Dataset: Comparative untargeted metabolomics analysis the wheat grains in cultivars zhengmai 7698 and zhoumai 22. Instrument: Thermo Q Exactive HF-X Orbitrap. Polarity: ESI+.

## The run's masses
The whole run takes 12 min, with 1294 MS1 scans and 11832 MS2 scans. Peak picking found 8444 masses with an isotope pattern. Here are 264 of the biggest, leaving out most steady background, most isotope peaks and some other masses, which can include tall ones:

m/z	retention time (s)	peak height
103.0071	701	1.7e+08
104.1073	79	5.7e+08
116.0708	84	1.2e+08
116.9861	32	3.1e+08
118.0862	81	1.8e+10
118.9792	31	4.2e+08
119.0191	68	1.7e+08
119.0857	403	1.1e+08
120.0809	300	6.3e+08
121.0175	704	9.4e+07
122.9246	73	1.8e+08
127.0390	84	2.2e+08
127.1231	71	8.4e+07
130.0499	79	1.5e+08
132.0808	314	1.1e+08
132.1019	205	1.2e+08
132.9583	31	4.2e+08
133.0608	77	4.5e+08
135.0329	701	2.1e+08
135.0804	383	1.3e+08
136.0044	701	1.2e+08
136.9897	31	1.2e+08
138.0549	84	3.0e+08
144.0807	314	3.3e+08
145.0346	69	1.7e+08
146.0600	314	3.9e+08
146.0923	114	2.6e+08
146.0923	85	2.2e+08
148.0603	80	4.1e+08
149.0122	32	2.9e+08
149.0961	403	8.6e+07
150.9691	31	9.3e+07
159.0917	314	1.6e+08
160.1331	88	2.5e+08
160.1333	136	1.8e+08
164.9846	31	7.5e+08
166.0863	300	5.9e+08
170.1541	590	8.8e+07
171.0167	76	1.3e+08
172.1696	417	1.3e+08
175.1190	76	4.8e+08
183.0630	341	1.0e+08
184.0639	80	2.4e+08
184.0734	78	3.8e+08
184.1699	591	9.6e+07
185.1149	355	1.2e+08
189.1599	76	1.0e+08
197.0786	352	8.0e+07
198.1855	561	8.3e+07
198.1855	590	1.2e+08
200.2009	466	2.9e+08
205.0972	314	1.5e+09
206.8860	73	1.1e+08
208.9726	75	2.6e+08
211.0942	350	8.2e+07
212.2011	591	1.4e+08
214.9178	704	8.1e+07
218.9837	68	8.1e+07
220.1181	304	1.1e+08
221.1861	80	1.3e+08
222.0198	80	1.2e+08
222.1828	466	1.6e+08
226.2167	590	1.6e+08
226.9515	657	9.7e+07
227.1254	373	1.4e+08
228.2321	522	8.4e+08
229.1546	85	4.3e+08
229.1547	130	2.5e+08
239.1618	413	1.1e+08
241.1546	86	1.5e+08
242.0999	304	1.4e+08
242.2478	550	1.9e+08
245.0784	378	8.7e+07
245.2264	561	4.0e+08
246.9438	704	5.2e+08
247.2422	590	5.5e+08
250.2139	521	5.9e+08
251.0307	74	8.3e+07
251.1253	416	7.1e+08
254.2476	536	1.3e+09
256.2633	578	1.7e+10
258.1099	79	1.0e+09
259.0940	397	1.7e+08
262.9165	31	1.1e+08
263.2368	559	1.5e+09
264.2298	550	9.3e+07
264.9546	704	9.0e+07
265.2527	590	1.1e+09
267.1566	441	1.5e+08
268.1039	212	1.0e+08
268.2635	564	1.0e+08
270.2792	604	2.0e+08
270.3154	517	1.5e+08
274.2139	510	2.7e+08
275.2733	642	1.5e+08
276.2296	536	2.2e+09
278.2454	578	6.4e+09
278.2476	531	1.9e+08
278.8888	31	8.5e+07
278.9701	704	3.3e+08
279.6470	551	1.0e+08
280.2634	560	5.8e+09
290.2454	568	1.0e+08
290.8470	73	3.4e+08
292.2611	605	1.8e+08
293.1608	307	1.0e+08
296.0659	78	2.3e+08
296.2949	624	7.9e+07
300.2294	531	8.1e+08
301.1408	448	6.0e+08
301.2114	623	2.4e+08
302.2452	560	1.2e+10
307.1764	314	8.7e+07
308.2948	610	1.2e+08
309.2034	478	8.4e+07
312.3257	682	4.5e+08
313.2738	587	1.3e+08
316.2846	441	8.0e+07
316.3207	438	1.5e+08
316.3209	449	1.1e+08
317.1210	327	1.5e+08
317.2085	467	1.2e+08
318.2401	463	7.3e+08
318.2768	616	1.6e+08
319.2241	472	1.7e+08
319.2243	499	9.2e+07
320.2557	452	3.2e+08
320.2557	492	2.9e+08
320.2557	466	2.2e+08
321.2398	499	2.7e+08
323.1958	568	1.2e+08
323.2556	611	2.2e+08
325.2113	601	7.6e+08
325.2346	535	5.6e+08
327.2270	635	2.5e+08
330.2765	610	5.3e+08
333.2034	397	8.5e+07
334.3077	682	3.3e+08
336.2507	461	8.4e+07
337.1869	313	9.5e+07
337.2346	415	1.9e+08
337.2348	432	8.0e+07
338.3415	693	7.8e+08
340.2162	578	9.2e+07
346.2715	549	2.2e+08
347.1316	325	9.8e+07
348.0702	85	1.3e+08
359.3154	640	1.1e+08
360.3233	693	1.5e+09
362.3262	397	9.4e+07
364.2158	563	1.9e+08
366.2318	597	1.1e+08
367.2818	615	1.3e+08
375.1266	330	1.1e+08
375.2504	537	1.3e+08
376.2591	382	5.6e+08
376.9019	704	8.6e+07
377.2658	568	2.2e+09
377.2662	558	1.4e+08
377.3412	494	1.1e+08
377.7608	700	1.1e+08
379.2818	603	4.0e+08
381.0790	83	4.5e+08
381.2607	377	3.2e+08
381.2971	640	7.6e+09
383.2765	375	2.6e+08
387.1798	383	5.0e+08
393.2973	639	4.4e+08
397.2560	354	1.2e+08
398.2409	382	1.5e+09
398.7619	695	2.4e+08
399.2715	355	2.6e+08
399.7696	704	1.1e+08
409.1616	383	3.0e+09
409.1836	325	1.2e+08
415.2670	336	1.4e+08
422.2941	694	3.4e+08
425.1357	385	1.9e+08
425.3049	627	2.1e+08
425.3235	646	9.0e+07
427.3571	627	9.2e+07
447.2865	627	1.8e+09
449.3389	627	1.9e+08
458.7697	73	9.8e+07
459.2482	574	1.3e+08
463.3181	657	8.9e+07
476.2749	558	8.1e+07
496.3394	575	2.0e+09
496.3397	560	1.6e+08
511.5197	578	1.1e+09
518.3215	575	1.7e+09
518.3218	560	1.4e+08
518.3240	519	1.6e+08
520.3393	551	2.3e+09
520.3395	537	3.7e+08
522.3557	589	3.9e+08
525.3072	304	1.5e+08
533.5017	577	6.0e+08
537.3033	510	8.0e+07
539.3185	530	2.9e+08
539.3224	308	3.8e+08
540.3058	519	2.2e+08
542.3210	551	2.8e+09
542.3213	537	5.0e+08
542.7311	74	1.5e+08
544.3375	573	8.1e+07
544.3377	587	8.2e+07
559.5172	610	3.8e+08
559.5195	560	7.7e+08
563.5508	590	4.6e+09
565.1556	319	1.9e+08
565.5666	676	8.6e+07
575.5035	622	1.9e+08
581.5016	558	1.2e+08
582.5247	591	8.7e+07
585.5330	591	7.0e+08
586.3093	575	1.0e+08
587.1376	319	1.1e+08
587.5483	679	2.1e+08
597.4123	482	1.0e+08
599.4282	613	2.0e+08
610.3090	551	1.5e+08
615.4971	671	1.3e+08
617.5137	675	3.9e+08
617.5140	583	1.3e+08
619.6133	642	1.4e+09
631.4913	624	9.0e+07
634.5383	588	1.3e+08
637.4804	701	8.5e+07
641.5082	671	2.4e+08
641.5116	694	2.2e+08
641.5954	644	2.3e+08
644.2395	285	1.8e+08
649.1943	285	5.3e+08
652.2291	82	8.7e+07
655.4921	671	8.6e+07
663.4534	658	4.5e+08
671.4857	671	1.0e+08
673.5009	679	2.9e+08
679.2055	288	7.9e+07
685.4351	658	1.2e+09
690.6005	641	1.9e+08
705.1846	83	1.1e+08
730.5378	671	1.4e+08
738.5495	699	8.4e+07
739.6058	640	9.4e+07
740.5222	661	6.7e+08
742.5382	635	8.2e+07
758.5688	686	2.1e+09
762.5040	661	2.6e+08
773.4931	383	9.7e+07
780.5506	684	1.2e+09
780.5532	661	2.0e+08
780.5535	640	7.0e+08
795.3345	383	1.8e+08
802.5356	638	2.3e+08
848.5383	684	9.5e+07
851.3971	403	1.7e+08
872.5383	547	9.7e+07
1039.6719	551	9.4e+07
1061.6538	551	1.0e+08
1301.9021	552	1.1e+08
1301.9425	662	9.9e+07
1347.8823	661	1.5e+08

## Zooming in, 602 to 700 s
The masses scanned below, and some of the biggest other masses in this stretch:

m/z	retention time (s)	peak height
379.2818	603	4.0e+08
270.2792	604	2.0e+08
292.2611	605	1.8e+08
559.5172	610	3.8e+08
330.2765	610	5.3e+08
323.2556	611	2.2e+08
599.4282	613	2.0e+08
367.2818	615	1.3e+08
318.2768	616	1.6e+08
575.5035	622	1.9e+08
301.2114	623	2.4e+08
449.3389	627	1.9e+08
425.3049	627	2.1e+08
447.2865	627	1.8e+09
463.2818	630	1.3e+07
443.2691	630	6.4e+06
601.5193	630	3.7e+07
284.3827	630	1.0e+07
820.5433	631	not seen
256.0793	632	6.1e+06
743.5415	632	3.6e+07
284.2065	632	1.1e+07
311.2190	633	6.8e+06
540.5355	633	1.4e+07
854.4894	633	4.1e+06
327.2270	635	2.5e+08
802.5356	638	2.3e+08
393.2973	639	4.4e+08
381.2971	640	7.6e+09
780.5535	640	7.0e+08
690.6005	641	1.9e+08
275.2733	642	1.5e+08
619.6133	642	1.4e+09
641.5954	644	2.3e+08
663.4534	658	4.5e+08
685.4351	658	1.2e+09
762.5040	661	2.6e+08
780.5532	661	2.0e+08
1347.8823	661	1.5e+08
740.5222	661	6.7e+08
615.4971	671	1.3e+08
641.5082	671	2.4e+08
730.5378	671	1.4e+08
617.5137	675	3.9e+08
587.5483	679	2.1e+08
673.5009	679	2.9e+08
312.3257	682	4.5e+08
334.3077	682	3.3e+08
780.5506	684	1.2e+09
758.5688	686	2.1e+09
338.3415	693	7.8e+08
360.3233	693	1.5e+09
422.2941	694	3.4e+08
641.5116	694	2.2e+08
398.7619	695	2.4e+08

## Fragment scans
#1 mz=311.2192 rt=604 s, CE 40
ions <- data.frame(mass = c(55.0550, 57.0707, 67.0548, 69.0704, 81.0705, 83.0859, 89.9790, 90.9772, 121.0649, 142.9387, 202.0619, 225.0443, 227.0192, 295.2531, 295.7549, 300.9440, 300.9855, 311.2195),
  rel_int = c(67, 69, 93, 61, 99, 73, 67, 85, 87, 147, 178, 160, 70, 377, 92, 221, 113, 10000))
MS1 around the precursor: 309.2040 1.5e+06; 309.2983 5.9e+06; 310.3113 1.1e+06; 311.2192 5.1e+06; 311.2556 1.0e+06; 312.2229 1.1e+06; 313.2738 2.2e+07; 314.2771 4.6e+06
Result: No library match. Formula: undetermined. Small ions: 83.0859 C6H11+, 81.0705 C6H9+, 69.0704 C5H9+, 67.0548 C5H7+, 57.0707 C4H9+, 55.0550 C4H7+.

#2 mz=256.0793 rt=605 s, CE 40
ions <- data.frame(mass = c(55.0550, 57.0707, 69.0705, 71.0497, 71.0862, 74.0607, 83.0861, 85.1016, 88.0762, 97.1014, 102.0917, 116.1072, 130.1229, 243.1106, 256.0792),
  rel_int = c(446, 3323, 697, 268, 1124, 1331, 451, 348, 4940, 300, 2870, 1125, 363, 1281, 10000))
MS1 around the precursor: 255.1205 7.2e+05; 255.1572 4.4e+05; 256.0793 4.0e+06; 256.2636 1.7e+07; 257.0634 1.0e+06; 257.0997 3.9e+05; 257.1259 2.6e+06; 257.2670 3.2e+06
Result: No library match. Ranked ion formulas (unconfirmed): C15H14NOS+, score 0.59; C9H15NNaO6+, score 0.40. The first would be C15H13NOS as [M+H]+. Assuming C15H14NOS+: peaks explained: 74.0607 C3H8NO+, 71.0497 C4H7O+, 69.0705 C5H9+, 55.0550 C4H7+. The spectrum may be mixed.

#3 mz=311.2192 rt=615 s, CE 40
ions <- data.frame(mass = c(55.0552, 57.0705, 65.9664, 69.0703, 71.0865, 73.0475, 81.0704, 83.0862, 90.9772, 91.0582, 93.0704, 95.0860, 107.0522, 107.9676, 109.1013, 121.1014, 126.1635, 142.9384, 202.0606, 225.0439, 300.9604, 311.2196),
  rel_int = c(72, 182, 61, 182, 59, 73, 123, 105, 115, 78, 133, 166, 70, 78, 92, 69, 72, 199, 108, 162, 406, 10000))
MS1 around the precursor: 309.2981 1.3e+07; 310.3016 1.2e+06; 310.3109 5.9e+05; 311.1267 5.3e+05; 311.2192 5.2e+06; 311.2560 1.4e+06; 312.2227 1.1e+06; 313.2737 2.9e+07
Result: Tentative composition C16H32NaO4+. A better scan would help confirm this.

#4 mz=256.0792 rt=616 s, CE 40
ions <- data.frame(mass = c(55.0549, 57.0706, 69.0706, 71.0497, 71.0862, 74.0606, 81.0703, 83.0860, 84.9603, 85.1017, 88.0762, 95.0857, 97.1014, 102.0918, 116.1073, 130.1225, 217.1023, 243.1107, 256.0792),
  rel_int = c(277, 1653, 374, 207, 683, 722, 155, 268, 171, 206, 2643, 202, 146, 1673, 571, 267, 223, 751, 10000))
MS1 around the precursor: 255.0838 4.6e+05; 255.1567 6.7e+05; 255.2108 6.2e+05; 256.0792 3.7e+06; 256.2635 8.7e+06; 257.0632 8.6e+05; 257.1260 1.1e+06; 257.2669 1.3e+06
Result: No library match. Ranked ion formulas (unconfirmed): C15H14NOS+, score 0.62; C9H15NNaO6+, score 0.37. The first would be C15H13NOS as [M+H]+. Assuming C15H14NOS+: peaks explained: 81.0703 C6H9+, 74.0606 C3H8NO+, 71.0497 C4H7O+, 69.0706 C5H9+, 55.0549 C4H7+. The spectrum may be mixed.

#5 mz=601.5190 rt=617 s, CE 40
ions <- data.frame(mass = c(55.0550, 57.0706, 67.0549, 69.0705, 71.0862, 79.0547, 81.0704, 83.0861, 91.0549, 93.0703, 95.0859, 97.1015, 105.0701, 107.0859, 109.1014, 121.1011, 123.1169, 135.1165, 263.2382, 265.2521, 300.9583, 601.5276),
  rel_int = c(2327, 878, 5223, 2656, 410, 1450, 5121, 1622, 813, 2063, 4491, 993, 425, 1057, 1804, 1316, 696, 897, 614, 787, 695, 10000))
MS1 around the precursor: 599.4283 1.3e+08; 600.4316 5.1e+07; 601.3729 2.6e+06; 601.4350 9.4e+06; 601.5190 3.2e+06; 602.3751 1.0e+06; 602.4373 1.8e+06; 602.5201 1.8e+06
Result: Likely formula C39H70O5 ([M+H-H2O]+, ion C39H69O4+). Estimated probability 0.91. Class: Glycerolipids.
Peak assignments: 55.0550: C4H7+; 57.0706: C4H9+; 67.0549: C5H7+; 69.0705: C5H9+; 71.0862: C5H11+; 79.0547: C6H7+; 81.0704: C6H9+; 83.0861: C6H11+; 91.0549: C7H7+; 93.0703: C7H9+; 95.0859: C7H11+; 97.1015: C7H13+; 105.0701: C8H9+; 107.0859: C8H11+; 109.1014: C8H13+; 121.1011: C9H13+; 123.1169: C9H15+; 135.1165: C10H15+; 263.2382: C18H31O+; 601.5276: precursor

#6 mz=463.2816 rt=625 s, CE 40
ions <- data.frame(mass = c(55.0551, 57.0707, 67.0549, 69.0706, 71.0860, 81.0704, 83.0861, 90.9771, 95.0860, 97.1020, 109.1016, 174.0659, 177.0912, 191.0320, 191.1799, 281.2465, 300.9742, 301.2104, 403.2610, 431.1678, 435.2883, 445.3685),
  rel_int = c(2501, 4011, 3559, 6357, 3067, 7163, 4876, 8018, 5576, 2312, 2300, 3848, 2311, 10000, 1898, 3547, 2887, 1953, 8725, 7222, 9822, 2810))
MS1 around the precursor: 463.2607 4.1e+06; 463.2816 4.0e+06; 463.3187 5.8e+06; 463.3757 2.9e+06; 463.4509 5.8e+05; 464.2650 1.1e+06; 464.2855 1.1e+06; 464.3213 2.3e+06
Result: Tentative composition C28H40NaO4+. This ion alone may not settle the call. Estimated probability 0.77. The spectrum may be mixed.
Peak assignments: 55.0551: C4H7+; 57.0707: C4H9+; 67.0549: C5H7+; 69.0706: C5H9+; 71.0860: C5H11+; 81.0704: C6H9+; 83.0861: C6H11+; 95.0860: C7H11+; 97.1020: C7H13+; 109.1016: C8H13+; 174.0659: C9H11NaO2+•; 177.0912: C11H13O2+; 191.0320: C8H8NaO4+; 191.1799: C14H23+; 281.2465: C16H34NaO2+; 403.2610: C26H36NaO2+ (loss of C2H4O2); 435.2883: C27H40NaO3+ (loss of CO)

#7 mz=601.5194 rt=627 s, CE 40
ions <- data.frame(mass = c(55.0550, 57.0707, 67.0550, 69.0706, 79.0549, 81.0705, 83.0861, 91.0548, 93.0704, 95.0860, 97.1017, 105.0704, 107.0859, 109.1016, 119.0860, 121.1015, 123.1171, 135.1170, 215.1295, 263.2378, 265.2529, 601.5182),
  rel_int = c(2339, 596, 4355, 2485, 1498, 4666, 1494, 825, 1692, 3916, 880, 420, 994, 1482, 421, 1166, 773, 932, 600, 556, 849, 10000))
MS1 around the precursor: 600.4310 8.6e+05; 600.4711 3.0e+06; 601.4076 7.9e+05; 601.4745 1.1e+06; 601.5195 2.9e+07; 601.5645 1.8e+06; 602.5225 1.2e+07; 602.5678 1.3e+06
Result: Ion formula C39H69O4+; adduct and structure open. Estimated probability 0.99. Class: Glycerolipids.
Peak assignments: 55.0550: C4H7+; 57.0707: C4H9+; 67.0550: C5H7+; 69.0706: C5H9+; 79.0549: C6H7+; 81.0705: C6H9+; 83.0861: C6H11+; 91.0548: C7H7+; 93.0704: C7H9+; 95.0860: C7H11+; 97.1017: C7H13+; 105.0704: C8H9+; 107.0859: C8H11+; 109.1016: C8H13+; 119.0860: C9H11+; 121.1015: C9H13+; 123.1171: C9H15+; 135.1170: C10H15+; 263.2378: C18H31O+; 265.2529: C18H33O+; 601.5182: precursor

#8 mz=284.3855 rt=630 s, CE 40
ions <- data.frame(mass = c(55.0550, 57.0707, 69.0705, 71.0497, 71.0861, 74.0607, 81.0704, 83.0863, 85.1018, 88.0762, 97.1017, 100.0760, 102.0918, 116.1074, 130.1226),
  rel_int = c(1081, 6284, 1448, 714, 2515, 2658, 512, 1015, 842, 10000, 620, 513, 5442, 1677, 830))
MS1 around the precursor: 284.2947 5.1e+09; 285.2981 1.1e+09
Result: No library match. Formula: undetermined. Small ions: 83.0863 C6H11+, 81.0704 C6H9+, 74.0607 C3H8NO+, 71.0861 C5H11+, 71.0497 C4H7O+, 69.0705 C5H9+, 57.0707 C4H9+, 55.0550 C4H7+. The spectrum may be mixed.

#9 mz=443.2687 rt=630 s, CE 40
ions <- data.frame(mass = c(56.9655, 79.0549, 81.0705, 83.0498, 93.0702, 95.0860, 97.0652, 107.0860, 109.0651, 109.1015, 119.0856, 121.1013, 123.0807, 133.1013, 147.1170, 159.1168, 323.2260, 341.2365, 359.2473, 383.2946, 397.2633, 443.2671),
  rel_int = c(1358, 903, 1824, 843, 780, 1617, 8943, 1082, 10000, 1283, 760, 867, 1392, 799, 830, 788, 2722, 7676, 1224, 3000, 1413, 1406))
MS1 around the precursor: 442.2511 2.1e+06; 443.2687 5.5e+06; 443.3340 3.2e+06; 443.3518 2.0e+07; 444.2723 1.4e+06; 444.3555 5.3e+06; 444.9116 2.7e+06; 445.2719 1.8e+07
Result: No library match. Ranked ion formulas (unconfirmed): C29H35N2O2+, score 0.37; C20H45O6P2+, score 0.13; C21H39N4O4S+, score 0.08. Small ions: 159.1168 C12H15+, 147.1170 C11H15+, 133.1013 C10H13+, 123.0807 C8H11O+, 121.1013 C9H13+, 119.0856 C9H11+, 109.1015 C8H13+, 109.0651 C7H9O+, 107.0860 C8H11+, 97.0652 C6H9O+, 95.0860 C7H11+, 93.0702 C7H9+, 83.0498 C5H7O+, 81.0705 C6H9+, 79.0549 C6H7+. The spectrum may be mixed.

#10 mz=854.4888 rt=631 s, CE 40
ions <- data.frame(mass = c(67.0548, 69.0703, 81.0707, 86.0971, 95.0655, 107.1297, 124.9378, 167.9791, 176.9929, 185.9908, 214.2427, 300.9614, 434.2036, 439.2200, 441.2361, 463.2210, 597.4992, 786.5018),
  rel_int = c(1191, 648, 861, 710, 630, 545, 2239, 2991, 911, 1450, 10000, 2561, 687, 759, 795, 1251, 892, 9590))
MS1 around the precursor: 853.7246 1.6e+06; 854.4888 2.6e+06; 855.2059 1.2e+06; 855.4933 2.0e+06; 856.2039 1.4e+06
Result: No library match. Formula: undetermined. Small ions: 86.0971 C5H12N+, 81.0707 C6H9+, 69.0703 C5H9+, 67.0548 C5H7+.

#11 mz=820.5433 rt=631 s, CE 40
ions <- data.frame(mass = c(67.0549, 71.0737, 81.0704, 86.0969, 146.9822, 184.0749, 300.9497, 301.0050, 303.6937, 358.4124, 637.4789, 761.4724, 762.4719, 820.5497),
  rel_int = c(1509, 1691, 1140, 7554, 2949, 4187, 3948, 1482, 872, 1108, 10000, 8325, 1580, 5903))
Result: Likely formula C44H80NO9P ([M+Na]+, ion C44H80NNaO9P+). Estimated probability 0.90. Class: Glycerophospholipids.
Peak assignments: 67.0549: C5H7+; 81.0704: C6H9+; 86.0969: C5H12N+; 146.9822: C2H5NaO4P+; 637.4789: C41H66O3P+; 761.4724: C41H71NaO9P+ (loss of C3H9N); 762.4719: C40H70NNaO9P+ (loss of C4H10); 820.5497: precursor

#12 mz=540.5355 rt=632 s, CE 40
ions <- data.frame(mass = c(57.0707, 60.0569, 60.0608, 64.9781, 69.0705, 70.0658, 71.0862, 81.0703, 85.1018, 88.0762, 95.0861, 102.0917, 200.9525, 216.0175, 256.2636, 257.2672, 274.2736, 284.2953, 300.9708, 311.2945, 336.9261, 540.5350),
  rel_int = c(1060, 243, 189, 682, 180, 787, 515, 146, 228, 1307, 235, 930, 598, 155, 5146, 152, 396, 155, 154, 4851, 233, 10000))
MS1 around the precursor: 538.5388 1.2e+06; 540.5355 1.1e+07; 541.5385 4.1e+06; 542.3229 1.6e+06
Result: Ion formula C34H70NO3+; adduct and structure open. Estimated probability 0.98.
Chance of each structure for C34H69NO3 [M+H]+: 2-[dodecyl(2-hydroxyethyl)amino]ethyl octadecanoate, CCCCCCCCCCCCCCCCCC(=O)OCCN(CCO)CCCCCCCCCCCC: 0.14; something else: 0.86
Peak assignments: 57.0707: C4H9+; 70.0658: C4H8N+; 71.0862: C5H11+; 85.1018: C6H13+; 88.0762: C4H10NO+; 95.0861: C7H11+; 102.0917: C5H12NO+; 256.2636: C16H34NO+; 311.2945: C20H39O2+; 540.5350: precursor

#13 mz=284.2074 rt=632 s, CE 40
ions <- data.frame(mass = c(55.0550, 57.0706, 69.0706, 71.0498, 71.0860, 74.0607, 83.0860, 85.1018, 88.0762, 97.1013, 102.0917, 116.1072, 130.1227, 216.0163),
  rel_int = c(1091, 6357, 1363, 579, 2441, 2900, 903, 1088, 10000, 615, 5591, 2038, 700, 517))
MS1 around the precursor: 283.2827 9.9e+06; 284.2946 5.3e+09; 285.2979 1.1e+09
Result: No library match. Formula: undetermined. Small ions: 83.0860 C6H11+, 74.0607 C3H8NO+, 71.0860 C5H11+, 71.0498 C4H7O+, 69.0706 C5H9+, 57.0706 C4H9+, 55.0550 C4H7+. The spectrum may be mixed.

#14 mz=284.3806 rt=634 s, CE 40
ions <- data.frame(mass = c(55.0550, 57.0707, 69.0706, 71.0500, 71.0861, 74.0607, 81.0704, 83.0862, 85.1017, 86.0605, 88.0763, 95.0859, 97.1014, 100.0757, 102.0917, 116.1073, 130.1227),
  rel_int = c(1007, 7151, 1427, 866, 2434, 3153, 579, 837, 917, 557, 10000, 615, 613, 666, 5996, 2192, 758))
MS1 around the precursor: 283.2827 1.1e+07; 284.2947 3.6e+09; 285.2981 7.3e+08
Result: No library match. Formula: undetermined. Small ions: 83.0862 C6H11+, 81.0704 C6H9+, 74.0607 C3H8NO+, 71.0861 C5H11+, 71.0500 C4H7O+, 69.0706 C5H9+, 57.0707 C4H9+, 55.0550 C4H7+. The spectrum may be mixed.

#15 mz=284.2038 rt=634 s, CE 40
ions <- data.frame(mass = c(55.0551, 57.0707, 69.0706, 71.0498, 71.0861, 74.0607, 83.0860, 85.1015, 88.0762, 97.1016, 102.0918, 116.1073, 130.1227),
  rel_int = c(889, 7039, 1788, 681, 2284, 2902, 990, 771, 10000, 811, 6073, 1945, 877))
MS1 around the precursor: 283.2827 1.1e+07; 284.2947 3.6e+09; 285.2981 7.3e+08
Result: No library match. Ranked ion formulas (unconfirmed): C16H30NOS+, score 0.87. The first would be C16H29NOS as [M+H]+. Assuming C16H30NOS+: assigned ions: 130.1227 C7H16NO+, 116.1073 C6H14NO+, 102.0918 C5H12NO+, 97.1016 C7H13+, 88.0762 C4H10NO+, 85.1015 C6H13+, 83.0860 C6H11+, 74.0607 C3H8NO+, 71.0861 C5H11+, 71.0498 C4H7O+, 69.0706 C5H9+, 57.0707 C4H9+, 55.0551 C4H7+. The spectrum may be mixed.

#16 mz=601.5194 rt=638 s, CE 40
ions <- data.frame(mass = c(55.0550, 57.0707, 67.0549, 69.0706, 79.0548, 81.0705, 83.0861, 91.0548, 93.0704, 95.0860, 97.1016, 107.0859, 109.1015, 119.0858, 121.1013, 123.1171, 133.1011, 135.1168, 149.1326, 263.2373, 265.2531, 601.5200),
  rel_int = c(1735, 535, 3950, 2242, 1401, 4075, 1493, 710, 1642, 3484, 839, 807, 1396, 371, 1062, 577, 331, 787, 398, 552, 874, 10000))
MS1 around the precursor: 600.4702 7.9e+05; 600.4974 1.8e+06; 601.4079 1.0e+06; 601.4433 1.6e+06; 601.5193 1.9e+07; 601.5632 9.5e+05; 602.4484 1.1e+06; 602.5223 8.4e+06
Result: Ion formula C39H69O4+; adduct and structure open. Estimated probability 0.99. Class: Glycerolipids.
Peak assignments: 55.0550: C4H7+; 57.0707: C4H9+; 67.0549: C5H7+; 69.0706: C5H9+; 79.0548: C6H7+; 81.0705: C6H9+; 83.0861: C6H11+; 91.0548: C7H7+; 93.0704: C7H9+; 95.0860: C7H11+; 97.1016: C7H13+; 107.0859: C8H11+; 109.1015: C8H13+; 119.0858: C9H11+; 121.1013: C9H13+; 123.1171: C9H15+; 133.1011: C10H13+; 135.1168: C10H15+; 149.1326: C11H17+; 263.2373: C18H31O+; 265.2531: C18H33O+; 601.5200: precursor

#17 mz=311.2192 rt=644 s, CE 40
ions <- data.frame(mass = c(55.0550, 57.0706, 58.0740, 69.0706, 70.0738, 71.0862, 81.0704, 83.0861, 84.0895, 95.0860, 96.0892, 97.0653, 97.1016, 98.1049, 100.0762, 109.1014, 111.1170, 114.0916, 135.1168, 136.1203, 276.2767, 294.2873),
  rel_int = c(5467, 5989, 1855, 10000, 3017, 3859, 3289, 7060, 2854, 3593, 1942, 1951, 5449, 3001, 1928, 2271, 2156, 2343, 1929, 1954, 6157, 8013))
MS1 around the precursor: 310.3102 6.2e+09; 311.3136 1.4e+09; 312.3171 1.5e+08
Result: Tentative composition C16H32NaO4+. Estimated probability 0.76. The spectrum may be mixed.
Peak assignments: 55.0550: C4H7+; 57.0706: C4H9+; 69.0706: C5H9+; 71.0862: C5H11+; 81.0704: C6H9+; 83.0861: C6H11+; 95.0860: C7H11+; 97.0653: C6H9O+; 97.1016: C7H13+; 109.1014: C8H13+; 111.1170: C8H15+; 135.1168: C10H15+

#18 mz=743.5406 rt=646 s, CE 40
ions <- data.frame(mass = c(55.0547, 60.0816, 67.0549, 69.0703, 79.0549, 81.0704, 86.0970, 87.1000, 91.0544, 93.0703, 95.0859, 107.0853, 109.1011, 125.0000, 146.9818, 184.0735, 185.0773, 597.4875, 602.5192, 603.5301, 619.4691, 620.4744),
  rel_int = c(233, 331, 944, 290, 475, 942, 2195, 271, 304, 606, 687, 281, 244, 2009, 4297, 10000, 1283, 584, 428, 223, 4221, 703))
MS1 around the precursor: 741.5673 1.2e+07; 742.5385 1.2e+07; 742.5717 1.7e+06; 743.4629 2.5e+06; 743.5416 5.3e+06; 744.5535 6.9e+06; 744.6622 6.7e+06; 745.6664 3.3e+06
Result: Tentative composition C41H77NO8P+.

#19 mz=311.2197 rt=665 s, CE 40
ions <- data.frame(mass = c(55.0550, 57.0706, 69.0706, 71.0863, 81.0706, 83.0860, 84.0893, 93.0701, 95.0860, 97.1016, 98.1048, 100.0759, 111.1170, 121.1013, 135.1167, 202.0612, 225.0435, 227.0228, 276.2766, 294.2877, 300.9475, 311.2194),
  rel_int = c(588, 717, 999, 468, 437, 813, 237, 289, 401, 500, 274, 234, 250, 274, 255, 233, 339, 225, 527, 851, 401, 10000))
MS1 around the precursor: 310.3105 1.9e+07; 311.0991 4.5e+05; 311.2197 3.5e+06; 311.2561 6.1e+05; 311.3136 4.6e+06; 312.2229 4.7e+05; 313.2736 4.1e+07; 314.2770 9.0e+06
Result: Tentative composition C16H32NaO4+. Estimated probability 0.76. The spectrum may be mixed.
Peak assignments: 55.0550: C4H7+; 57.0706: C4H9+; 69.0706: C5H9+; 71.0863: C5H11+; 81.0706: C6H9+; 83.0860: C6H11+; 93.0701: C7H9+; 95.0860: C7H11+; 97.1016: C7H13+; 111.1170: C8H15+; 121.1013: C9H13+; 135.1167: C10H15+; 311.2194: precursor

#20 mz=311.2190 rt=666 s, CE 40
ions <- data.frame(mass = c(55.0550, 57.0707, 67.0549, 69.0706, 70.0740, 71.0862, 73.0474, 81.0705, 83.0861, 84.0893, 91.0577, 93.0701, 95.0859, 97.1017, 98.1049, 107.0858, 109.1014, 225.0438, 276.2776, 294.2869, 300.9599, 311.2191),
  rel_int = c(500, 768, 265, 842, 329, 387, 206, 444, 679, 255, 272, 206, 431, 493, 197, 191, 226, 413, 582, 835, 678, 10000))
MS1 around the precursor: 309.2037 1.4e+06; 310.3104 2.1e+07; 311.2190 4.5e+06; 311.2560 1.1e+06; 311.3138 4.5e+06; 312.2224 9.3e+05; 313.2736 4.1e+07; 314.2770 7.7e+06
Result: Tentative composition C16H32NaO4+. Estimated probability 0.76. The spectrum may be mixed.
Peak assignments: 55.0550: C4H7+; 57.0707: C4H9+; 67.0549: C5H7+; 69.0706: C5H9+; 71.0862: C5H11+; 81.0705: C6H9+; 83.0861: C6H11+; 93.0701: C7H9+; 95.0859: C7H11+; 97.1017: C7H13+; 107.0858: C8H11+; 109.1014: C8H13+; 311.2191: precursor

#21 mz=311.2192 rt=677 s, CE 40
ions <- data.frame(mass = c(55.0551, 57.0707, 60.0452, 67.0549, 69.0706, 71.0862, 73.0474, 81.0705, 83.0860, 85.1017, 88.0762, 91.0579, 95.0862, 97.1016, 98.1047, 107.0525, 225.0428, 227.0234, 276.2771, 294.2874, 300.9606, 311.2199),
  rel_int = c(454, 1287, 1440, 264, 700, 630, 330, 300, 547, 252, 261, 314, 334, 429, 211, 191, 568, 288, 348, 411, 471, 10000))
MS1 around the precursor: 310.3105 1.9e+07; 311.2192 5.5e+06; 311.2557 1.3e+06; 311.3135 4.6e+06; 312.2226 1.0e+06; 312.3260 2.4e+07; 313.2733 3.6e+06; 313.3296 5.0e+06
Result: Tentative composition C16H32NaO4+. A better scan would help confirm this. The spectrum may be mixed.

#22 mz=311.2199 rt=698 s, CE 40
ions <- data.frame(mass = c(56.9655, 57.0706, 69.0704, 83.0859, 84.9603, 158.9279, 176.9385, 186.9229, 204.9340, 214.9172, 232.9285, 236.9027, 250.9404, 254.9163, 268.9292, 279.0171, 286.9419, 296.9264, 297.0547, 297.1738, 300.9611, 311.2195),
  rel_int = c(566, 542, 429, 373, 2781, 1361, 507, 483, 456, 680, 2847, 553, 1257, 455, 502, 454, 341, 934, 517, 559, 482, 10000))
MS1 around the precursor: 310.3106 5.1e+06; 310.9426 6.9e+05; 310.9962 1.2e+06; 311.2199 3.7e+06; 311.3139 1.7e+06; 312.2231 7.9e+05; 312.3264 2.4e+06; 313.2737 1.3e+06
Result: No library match. Formula: undetermined. Small ions: 83.0859 C6H11+, 69.0704 C5H9+, 57.0706 C4H9+.

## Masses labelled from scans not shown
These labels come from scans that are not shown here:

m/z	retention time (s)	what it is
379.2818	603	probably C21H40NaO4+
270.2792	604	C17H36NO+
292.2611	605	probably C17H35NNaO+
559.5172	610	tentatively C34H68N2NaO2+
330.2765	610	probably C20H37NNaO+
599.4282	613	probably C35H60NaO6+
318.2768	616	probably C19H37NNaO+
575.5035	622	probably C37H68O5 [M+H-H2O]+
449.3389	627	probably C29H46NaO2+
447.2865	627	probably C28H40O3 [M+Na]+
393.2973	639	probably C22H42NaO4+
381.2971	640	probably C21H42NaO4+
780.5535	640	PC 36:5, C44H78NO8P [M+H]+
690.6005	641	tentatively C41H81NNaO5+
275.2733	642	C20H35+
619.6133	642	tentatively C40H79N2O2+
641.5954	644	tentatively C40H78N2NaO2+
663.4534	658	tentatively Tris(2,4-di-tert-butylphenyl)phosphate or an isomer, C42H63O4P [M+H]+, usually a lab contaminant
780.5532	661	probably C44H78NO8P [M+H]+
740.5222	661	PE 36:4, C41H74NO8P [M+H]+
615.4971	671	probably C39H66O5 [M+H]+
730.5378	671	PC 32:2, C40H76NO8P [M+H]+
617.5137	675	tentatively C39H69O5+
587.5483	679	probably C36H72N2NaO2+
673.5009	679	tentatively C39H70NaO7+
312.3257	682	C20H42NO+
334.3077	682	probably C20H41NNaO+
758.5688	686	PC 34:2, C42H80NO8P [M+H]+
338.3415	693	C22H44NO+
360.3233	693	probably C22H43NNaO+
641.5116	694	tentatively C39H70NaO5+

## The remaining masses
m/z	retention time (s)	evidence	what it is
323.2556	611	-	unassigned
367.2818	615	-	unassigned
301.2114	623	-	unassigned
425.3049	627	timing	probably [M+H]+ of the molecule that gives 447.2865 (C28H40O3)
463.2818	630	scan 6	tentatively C28H40NaO4+ (the spectrum may be mixed)
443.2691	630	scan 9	unassigned
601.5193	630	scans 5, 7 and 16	probably C39H70O5 [M+H-H2O]+
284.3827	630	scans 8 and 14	unassigned
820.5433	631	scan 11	probably C44H80NO9P [M+Na]+ (not in the survey scan, so doubtful)
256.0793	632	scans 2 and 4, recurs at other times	unassigned (perhaps background, or a peak's tail)
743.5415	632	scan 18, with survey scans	probably an isotope peak of 742.5382
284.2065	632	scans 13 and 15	unassigned
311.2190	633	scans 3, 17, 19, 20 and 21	tentatively C16H32NaO4+
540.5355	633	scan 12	C34H70NO3+
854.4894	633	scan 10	unassigned
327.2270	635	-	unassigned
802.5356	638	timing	probably [M+Na]+ of the molecule that gives 780.5535 (PC 36:5)
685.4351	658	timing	probably [M+Na]+ of the molecule that gives 663.4534 (tentatively Tris(2,4-di-tert-butylphenyl)phosphate or an isomer), usually a lab contaminant
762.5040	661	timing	probably [M+Na]+ of the molecule that gives 740.5222 (PE 36:4)
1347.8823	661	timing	probably [2M+Na]+ of the molecule that gives 663.4534 (tentatively Tris(2,4-di-tert-butylphenyl)phosphate or an isomer), usually a lab contaminant
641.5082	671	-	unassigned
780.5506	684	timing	probably [M+Na]+ of the molecule that gives 758.5688 (PC 34:2)
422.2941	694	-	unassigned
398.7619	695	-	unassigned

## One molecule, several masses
- At 627 s, 2 masses probably come from one molecule, C28H40O3: 447.2865 [M+Na]+ and 425.3049 [M+H]+.
- At 640 s, 2 masses probably come from one molecule, PC 36:5 (C44H78NO8P): 780.5535 [M+H]+ and 802.5356 [M+Na]+.
- At 658 s, 3 masses probably come from one molecule, tentatively Tris(2,4-di-tert-butylphenyl)phosphate or an isomer (C42H63O4P), usually a lab contaminant: 663.4534 [M+H]+, 685.4351 [M+Na]+ and 1347.8823 [2M+Na]+.
- At 661 s, 2 masses probably come from one molecule, PE 36:4 (C41H74NO8P): 740.5222 [M+H]+ and 762.5040 [M+Na]+.
- At 686 s, 2 masses probably come from one molecule, PC 34:2 (C42H80NO8P): 758.5688 [M+H]+ and 780.5506 [M+Na]+.